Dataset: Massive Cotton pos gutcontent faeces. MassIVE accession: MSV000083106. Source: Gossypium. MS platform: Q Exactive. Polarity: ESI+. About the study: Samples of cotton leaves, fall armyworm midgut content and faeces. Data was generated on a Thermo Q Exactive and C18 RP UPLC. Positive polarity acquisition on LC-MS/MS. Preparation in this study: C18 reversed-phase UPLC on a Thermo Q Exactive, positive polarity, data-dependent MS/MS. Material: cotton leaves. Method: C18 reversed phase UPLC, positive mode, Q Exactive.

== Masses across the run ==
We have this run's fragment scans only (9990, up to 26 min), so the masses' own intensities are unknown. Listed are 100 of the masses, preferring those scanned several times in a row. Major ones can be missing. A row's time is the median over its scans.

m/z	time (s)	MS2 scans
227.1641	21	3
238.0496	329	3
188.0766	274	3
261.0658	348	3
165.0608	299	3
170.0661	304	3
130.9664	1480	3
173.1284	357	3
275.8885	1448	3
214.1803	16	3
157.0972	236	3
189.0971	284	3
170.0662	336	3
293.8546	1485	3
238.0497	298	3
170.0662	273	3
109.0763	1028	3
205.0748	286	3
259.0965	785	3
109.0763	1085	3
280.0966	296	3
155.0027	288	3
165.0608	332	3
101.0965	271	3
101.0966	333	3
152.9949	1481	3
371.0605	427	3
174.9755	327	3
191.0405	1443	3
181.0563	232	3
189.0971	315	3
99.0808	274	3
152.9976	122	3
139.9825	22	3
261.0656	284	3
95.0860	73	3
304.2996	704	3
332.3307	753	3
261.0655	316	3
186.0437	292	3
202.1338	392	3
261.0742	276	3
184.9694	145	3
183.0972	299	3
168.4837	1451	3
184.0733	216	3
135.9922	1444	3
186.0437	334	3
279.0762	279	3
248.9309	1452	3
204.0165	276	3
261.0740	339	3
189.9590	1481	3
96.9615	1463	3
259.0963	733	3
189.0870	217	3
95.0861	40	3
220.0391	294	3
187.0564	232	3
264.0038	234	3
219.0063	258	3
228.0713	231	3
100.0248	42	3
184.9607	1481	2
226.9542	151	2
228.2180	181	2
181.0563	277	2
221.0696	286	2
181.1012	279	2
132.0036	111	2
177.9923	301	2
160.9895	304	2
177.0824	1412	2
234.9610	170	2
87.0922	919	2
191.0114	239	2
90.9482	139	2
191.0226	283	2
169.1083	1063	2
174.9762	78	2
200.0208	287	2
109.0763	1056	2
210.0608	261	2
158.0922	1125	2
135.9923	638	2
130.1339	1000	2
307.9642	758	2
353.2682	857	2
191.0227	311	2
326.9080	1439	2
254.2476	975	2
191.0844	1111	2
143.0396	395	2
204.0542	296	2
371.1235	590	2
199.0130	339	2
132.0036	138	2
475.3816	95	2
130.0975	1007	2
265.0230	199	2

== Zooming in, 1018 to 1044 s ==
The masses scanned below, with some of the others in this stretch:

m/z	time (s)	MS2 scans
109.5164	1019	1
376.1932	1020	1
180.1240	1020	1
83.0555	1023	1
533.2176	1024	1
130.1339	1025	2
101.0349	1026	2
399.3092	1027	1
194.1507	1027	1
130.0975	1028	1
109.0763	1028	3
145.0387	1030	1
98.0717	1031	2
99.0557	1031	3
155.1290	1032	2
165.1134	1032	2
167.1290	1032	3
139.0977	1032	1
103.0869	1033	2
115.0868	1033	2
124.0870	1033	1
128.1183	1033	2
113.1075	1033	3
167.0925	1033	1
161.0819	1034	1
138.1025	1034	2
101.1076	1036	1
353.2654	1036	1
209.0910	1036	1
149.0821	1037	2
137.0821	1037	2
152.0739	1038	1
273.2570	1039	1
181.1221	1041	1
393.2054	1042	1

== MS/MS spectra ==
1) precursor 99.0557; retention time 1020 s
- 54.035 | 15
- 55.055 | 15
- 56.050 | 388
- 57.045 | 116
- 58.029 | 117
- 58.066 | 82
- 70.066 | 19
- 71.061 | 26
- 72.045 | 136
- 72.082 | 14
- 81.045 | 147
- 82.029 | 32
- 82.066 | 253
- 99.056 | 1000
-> Composition C4H7N2O+; not identified further.
Peak assignments:
99.056: C4H7N2O+ precursor
82.029: C4H4NO+ (loss of NH3)
81.045: C4H5N2+ (loss of H2O)
72.045: C3H6NO+ (loss of HCN)
71.061: C3H7N2+ (loss of CO)
58.029: C2H4NO+ (loss of C2H3N)
57.045: C2H5N2+ (loss of C2H2O)
56.050: C3H6N+ (loss of HNCO)

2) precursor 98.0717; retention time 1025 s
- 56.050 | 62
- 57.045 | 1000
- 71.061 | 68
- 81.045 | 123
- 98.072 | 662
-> Composition C4H8N3+; not identified further.
Peak assignments:
98.072: C4H8N3+ precursor
81.045: C4H5N2+ (loss of NH3)
71.061: C3H7N2+ (loss of HCN)
57.045: C2H5N2+ (loss of C2H3N)
56.050: C3H6N+ (loss of CH2N2)

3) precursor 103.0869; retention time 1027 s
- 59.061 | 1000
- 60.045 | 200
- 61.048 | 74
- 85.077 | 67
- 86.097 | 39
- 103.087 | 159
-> Likely formula C4H10N2O ([M+H]+, ion C4H11N2O+).
Peak assignments:
103.087: C4H11N2O+ precursor
85.077: C4H9N2+ (loss of H2O)
60.045: C2H6NO+ (loss of C2H5N)
59.061: C2H7N2+ (loss of C2H4O)
Candidates for C4H10N2O [M+H]+, with the chance of each:
2,5-dimethyl-1,3,4-oxadiazolidine, CC1NNC(C)O1: 0.09
3,5-dimethyl-1,2,4-oxadiazolidine, CC1NOC(C)N1: 0.03
something else: 0.88

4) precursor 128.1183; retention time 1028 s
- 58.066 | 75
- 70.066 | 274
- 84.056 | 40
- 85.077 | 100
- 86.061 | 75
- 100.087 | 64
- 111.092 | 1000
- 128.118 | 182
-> Composition C6H14N3+; not identified further.
Peak assignments:
128.118: C6H14N3+ precursor
111.092: C6H11N2+ (loss of NH3)
100.087: C4H10N3+ (loss of C2H4)
85.077: C4H9N2+ (loss of C2H5N)
70.066: C4H8N+ (loss of C2H6N2)
58.066: C3H8N+ (loss of C3H6N2)
Candidates for C6H13N3 [M+H]+, with the chance of each:
(2-methyl-1,4,5,6-tetrahydropyrimidin-6-yl)methanamine, CC1=NCCC(CN)N1: 0.06
3-(3-aminopropylamino)propanenitrile, N#CCCNCCCN: 0.06
something else: 0.88

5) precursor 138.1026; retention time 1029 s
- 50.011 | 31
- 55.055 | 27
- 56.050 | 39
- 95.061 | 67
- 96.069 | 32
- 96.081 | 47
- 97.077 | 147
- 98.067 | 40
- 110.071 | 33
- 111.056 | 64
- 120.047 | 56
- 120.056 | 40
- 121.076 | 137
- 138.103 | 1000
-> Composition C7H12N3+; not identified further.
Peak assignments:
138.103: C7H12N3+ precursor
121.076: C7H9N2+ (loss of NH3)
110.071: C5H8N3+ (loss of C2H4)
97.077: C5H9N2+ (loss of C2H3N)
96.081: C6H10N+ (loss of CH2N2)
95.061: C5H7N2+ (loss of C2H5N)
56.050: C3H6N+ (loss of C4H6N2)
55.055: C4H7+ (loss of C3H5N3)

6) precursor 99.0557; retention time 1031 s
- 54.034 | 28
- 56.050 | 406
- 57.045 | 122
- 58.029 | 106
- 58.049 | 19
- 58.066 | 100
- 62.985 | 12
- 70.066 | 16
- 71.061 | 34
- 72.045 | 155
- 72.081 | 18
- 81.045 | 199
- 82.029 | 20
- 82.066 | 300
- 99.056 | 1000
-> Likely formula C4H6N2O ([M+H]+, ion C4H7N2O+).
Peak assignments:
99.056: C4H7N2O+ precursor
82.029: C4H4NO+ (loss of NH3)
81.045: C4H5N2+ (loss of H2O)
72.045: C3H6NO+ (loss of HCN)
71.061: C3H7N2+ (loss of CO)
58.029: C2H4NO+ (loss of C2H3N)
57.045: C2H5N2+ (loss of C2H2O)
56.050: C3H6N+ (loss of HNCO)
54.034: C3H4N+ (loss of CH3NO)

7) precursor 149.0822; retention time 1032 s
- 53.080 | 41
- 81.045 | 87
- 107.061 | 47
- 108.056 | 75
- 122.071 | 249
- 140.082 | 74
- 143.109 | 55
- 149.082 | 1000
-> Composition C7H9N4+; not identified further.
Peak assignments:
149.082: C7H9N4+ precursor
122.071: C6H8N3+ (loss of HCN)
108.056: C5H6N3+ (loss of C2H3N)
107.061: C6H7N2+ (loss of CH2N2)
81.045: C4H5N2+ (loss of C3H4N2)

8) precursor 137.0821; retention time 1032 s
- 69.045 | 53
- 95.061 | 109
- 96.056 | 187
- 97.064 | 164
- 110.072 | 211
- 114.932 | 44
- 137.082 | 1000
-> Composition C6H9N4+; not identified further.
Peak assignments:
137.082: C6H9N4+ precursor
110.072: C5H8N3+ (loss of HCN)
96.056: C4H6N3+ (loss of C2H3N)
95.061: C5H7N2+ (loss of CH2N2)
69.045: C3H5N2+ (loss of C3H4N2)

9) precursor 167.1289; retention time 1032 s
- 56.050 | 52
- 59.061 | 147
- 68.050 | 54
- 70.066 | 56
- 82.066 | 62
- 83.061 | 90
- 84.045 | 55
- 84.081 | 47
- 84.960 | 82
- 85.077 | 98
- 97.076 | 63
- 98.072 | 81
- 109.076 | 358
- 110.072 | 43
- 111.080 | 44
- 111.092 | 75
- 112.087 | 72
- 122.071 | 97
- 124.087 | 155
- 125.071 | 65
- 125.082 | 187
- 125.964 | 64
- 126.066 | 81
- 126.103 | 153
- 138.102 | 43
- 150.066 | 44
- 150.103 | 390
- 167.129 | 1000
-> Composition C8H15N4+; not identified further.
Peak assignments:
167.129: C8H15N4+ precursor
150.103: C8H12N3+ (loss of NH3)
138.102: C7H12N3+ (loss of CH3N)
126.103: C6H12N3+ (loss of C2H3N)
125.082: C5H9N4+ (loss of C3H6)
124.087: C6H10N3+ (loss of C2H5N)
122.071: C6H8N3+ (loss of C2H7N)
112.087: C5H10N3+ (loss of C3H5N)
111.092: C6H11N2+ (loss of C2H4N2)
110.072: C5H8N3+ (loss of C3H7N)
109.076: C6H9N2+ (loss of C2H6N2)
98.072: C4H8N3+ (loss of C4H7N)
97.076: C5H9N2+ (loss of C3H6N2)
85.077: C4H9N2+ (loss of C4H6N2)
84.081: C5H10N+ (loss of C3H5N3)
83.061: C4H7N2+ (loss of C4H8N2)
82.066: C5H8N+ (loss of C3H7N3)
70.066: C4H8N+ (loss of C4H7N3)
68.050: C4H6N+ (loss of C4H9N3)
59.061: C2H7N2+
56.050: C3H6N+

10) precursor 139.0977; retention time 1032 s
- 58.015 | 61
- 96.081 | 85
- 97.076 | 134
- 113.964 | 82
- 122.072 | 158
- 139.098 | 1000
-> Likely formula C6H10N4 ([M+H]+, ion C6H11N4+).
Peak assignments:
139.098: C6H11N4+ precursor
122.072: C6H8N3+ (loss of NH3)
97.076: C5H9N2+ (loss of CH2N2)
Candidates for C6H10N4 [M+H]+, with the chance of each:
3,5-dimethylpyrazole-1-carboximidamide, Cc1cc(C)n(C(=N)N)n1: 0.40
Cc1ncc(CN)c(N)n1: 0.18
5-methyl-6-methylidene-1H-pyrimidine-2,4-diamine, C=C1NC(N)=NC(N)=C1C: 0.05
something else: 0.37

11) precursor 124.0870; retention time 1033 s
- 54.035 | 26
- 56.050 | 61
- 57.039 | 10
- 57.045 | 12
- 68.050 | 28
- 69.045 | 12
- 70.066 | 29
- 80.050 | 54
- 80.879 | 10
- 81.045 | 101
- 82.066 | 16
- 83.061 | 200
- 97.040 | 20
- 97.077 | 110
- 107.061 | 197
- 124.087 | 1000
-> Composition C6H10N3+; not identified further.
Peak assignments:
124.087: C6H10N3+ precursor
107.061: C6H7N2+ (loss of NH3)
97.077: C5H9N2+ (loss of HCN)
83.061: C4H7N2+ (loss of C2H3N)
82.066: C5H8N+ (loss of CH2N2)
81.045: C4H5N2+ (loss of C2H5N)
80.050: C5H6N+ (loss of CH4N2)
70.066: C4H8N+ (loss of C2H2N2)
69.045: C3H5N2+ (loss of C3H5N)
68.050: C4H6N+ (loss of C2H4N2)
57.045: C2H5N2+ (loss of C4H5N)
56.050: C3H6N+ (loss of C3H4N2)
54.035: C3H4N+ (loss of C3H6N2)

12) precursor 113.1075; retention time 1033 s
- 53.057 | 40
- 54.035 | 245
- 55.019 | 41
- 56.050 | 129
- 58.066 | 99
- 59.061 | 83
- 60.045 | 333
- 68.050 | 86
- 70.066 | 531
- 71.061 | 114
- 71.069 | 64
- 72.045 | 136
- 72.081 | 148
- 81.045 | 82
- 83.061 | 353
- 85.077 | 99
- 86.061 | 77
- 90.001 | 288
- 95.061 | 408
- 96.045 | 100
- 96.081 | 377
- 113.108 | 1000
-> Composition C6H13N2+; not identified further. May be an in-source fragment.
Peak assignments:
113.108: C6H13N2+ precursor
96.081: C6H10N+ (loss of NH3)
85.077: C4H9N2+ (loss of C2H4)
83.061: C4H7N2+ (loss of C2H6)
72.081: C4H10N+ (loss of C2H3N)
71.061: C3H7N2+ (loss of C3H6)
70.066: C4H8N+ (loss of C2H5N)
68.050: C4H6N+ (loss of C2H7N)
59.061: C2H7N2+ (loss of C4H6)
58.066: C3H8N+ (loss of C3H5N)
56.050: C3H6N+ (loss of C3H7N)
54.035: C3H4N+ (loss of C3H9N)

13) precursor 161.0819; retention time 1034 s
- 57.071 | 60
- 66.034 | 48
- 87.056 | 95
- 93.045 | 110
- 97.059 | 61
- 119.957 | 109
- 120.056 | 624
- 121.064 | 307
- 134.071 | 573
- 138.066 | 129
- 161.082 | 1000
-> Composition C8H9N4+; not identified further.
Peak assignments:
161.082: C8H9N4+ precursor
134.071: C7H8N3+ (loss of HCN)
121.064: C6H7N3+•
120.056: C6H6N3+ (loss of C2H3N)
93.045: C5H5N2+ (loss of C3H4N2)
66.034: C4H4N+ (loss of C4H5N3)

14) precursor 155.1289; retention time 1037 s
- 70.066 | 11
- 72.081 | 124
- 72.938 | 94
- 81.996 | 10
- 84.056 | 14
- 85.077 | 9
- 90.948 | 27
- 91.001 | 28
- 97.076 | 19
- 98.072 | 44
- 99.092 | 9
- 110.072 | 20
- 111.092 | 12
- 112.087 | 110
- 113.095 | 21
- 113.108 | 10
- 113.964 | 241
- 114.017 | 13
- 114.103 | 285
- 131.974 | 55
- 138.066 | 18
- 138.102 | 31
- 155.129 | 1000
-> Composition C7H15N4+; not identified further.
Peak assignments:
155.129: C7H15N4+ precursor
138.102: C7H12N3+ (loss of NH3)
114.103: C5H12N3+ (loss of C2H3N)
112.087: C5H10N3+ (loss of C2H5N)
111.092: C6H11N2+ (loss of CH4N2)
110.072: C5H8N3+ (loss of C2H7N)
98.072: C4H8N3+ (loss of C3H7N)
97.076: C5H9N2+ (loss of C2H6N2)
84.056: C3H6N3+ (loss of C4H9N)
72.081: C4H10N+ (loss of C3H5N3)

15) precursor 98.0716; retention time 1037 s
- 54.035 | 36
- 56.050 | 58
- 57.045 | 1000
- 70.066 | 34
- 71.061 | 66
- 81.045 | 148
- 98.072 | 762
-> Composition C4H8N3+; not identified further.
Peak assignments:
98.072: C4H8N3+ precursor
81.045: C4H5N2+ (loss of NH3)
71.061: C3H7N2+ (loss of HCN)
57.045: C2H5N2+ (loss of C2H3N)
56.050: C3H6N+ (loss of CH2N2)

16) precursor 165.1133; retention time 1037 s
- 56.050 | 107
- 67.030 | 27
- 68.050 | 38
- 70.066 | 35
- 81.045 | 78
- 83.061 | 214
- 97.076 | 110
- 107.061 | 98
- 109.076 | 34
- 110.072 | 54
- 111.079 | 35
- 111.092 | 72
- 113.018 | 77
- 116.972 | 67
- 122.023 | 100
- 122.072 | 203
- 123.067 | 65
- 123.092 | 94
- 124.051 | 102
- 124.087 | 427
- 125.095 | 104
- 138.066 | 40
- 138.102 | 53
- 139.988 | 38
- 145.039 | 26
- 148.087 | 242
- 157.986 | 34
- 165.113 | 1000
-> Composition C8H13N4+; not identified further.
Peak assignments:
165.113: C8H13N4+ precursor
148.087: C8H10N3+ (loss of NH3)
138.102: C7H12N3+ (loss of HCN)
124.087: C6H10N3+ (loss of C2H3N)
123.092: C7H11N2+ (loss of CH2N2)
123.067: C5H7N4+ (loss of C3H6)
122.072: C6H8N3+ (loss of C2H5N)
111.092: C6H11N2+ (loss of C2H2N2)
110.072: C5H8N3+ (loss of C3H5N)
109.076: C6H9N2+ (loss of C2H4N2)
107.061: C6H7N2+ (loss of C2H6N2)
97.076: C5H9N2+ (loss of C3H4N2)
83.061: C4H7N2+ (loss of C4H6N2)
81.045: C4H5N2+ (loss of C4H8N2)
70.066: C4H8N+ (loss of C4H5N3)
68.050: C4H6N+ (loss of C4H7N3)
67.030: C3H3N2+ (loss of C5H10N2)
56.050: C3H6N+

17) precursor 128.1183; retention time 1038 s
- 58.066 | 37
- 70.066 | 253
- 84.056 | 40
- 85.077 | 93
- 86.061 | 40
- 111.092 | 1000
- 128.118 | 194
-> Composition C6H14N3+; not identified further.
Peak assignments:
128.118: C6H14N3+ precursor
111.092: C6H11N2+ (loss of NH3)
85.077: C4H9N2+ (loss of C2H5N)
84.056: C3H6N3+ (loss of C3H8)
70.066: C4H8N+ (loss of C2H6N2)
Candidates for C6H13N3 [M+H]+, with the chance of each:
(2-methyl-1,4,5,6-tetrahydropyrimidin-6-yl)methanamine, CC1=NCCC(CN)N1: 0.12
3-(3-aminopropylamino)propanenitrile, N#CCCNCCCN: 0.06
something else: 0.82

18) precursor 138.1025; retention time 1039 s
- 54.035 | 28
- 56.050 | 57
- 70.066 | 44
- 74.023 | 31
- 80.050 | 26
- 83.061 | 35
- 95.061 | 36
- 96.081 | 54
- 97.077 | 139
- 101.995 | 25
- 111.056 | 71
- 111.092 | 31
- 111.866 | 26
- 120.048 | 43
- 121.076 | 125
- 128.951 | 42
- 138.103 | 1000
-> Composition C7H12N3+; not identified further.
Peak assignments:
138.103: C7H12N3+ precursor
121.076: C7H9N2+ (loss of NH3)
111.092: C6H11N2+ (loss of HCN)
97.077: C5H9N2+ (loss of C2H3N)
96.081: C6H10N+ (loss of CH2N2)
95.061: C5H7N2+ (loss of C2H5N)
83.061: C4H7N2+ (loss of C3H5N)
80.050: C5H6N+ (loss of C2H6N2)
70.066: C4H8N+ (loss of C3H4N2)
56.050: C3H6N+ (loss of C4H6N2)
54.035: C3H4N+ (loss of C4H8N2)

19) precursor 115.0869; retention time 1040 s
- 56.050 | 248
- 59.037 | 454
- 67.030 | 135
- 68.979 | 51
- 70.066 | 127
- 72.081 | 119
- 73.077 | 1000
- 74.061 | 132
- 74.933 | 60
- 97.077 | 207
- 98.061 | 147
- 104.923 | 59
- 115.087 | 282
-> Likely formula C5H10N2O ([M+H]+, ion C5H11N2O+).
Peak assignments:
115.087: C5H11N2O+ precursor
98.061: C5H8NO+ (loss of NH3)
97.077: C5H9N2+ (loss of H2O)
74.061: C3H8NO+ (loss of C2H3N)
73.077: C3H9N2+ (loss of C2H2O)
72.081: C4H10N+ (loss of HNCO)
70.066: C4H8N+ (loss of CH3NO)
67.030: C3H3N2+
56.050: C3H6N+ (loss of C2H5NO)

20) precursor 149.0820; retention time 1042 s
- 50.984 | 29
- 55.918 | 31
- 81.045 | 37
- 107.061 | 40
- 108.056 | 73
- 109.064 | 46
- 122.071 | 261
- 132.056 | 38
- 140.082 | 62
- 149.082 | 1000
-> Composition C7H9N4+; not identified further.
Peak assignments:
149.082: C7H9N4+ precursor
132.056: C7H6N3+ (loss of NH3)
122.071: C6H8N3+ (loss of HCN)
109.064: C5H7N3+•
108.056: C5H6N3+ (loss of C2H3N)
107.061: C6H7N2+ (loss of CH2N2)
81.045: C4H5N2+ (loss of C3H4N2)

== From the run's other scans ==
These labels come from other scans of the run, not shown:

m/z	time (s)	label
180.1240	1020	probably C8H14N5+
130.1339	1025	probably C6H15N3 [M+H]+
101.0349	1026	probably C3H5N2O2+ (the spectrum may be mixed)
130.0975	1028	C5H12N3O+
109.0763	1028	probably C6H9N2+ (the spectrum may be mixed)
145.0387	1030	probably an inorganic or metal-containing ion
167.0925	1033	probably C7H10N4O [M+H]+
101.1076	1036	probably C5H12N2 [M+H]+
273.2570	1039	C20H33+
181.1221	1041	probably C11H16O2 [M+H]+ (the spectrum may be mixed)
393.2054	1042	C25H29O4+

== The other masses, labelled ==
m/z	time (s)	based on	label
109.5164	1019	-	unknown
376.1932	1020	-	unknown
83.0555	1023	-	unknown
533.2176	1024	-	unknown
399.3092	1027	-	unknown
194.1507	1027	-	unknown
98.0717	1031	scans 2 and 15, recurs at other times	C4H8N3+ (perhaps background, or a peak's tail)
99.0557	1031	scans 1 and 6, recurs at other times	probably C4H6N2O [M+H]+ (perhaps background, or a peak's tail)
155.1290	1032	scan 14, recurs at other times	C7H15N4+ (perhaps background, or a peak's tail)
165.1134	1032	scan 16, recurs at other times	C8H13N4+ (perhaps background, or a peak's tail)
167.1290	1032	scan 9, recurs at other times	C8H15N4+ (perhaps background, or a peak's tail)
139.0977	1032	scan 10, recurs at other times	probably C6H10N4 [M+H]+ (perhaps background, or a peak's tail)
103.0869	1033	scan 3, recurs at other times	probably C4H10N2O [M+H]+ (perhaps background, or a peak's tail)
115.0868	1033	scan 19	probably C5H10N2O [M+H]+
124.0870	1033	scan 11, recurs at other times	C6H10N3+ (perhaps background, or a peak's tail)
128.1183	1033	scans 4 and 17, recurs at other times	C6H14N3+ (perhaps background, or a peak's tail)
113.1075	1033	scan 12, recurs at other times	C6H13N2+ (perhaps background, or a peak's tail)
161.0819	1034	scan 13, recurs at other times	C8H9N4+ (perhaps background, or a peak's tail)
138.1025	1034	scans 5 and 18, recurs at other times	C7H12N3+ (perhaps background, or a peak's tail)
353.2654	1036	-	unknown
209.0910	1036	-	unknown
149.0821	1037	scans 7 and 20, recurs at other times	C7H9N4+ (perhaps background, or a peak's tail)
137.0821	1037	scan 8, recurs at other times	C6H9N4+ (perhaps background, or a peak's tail)
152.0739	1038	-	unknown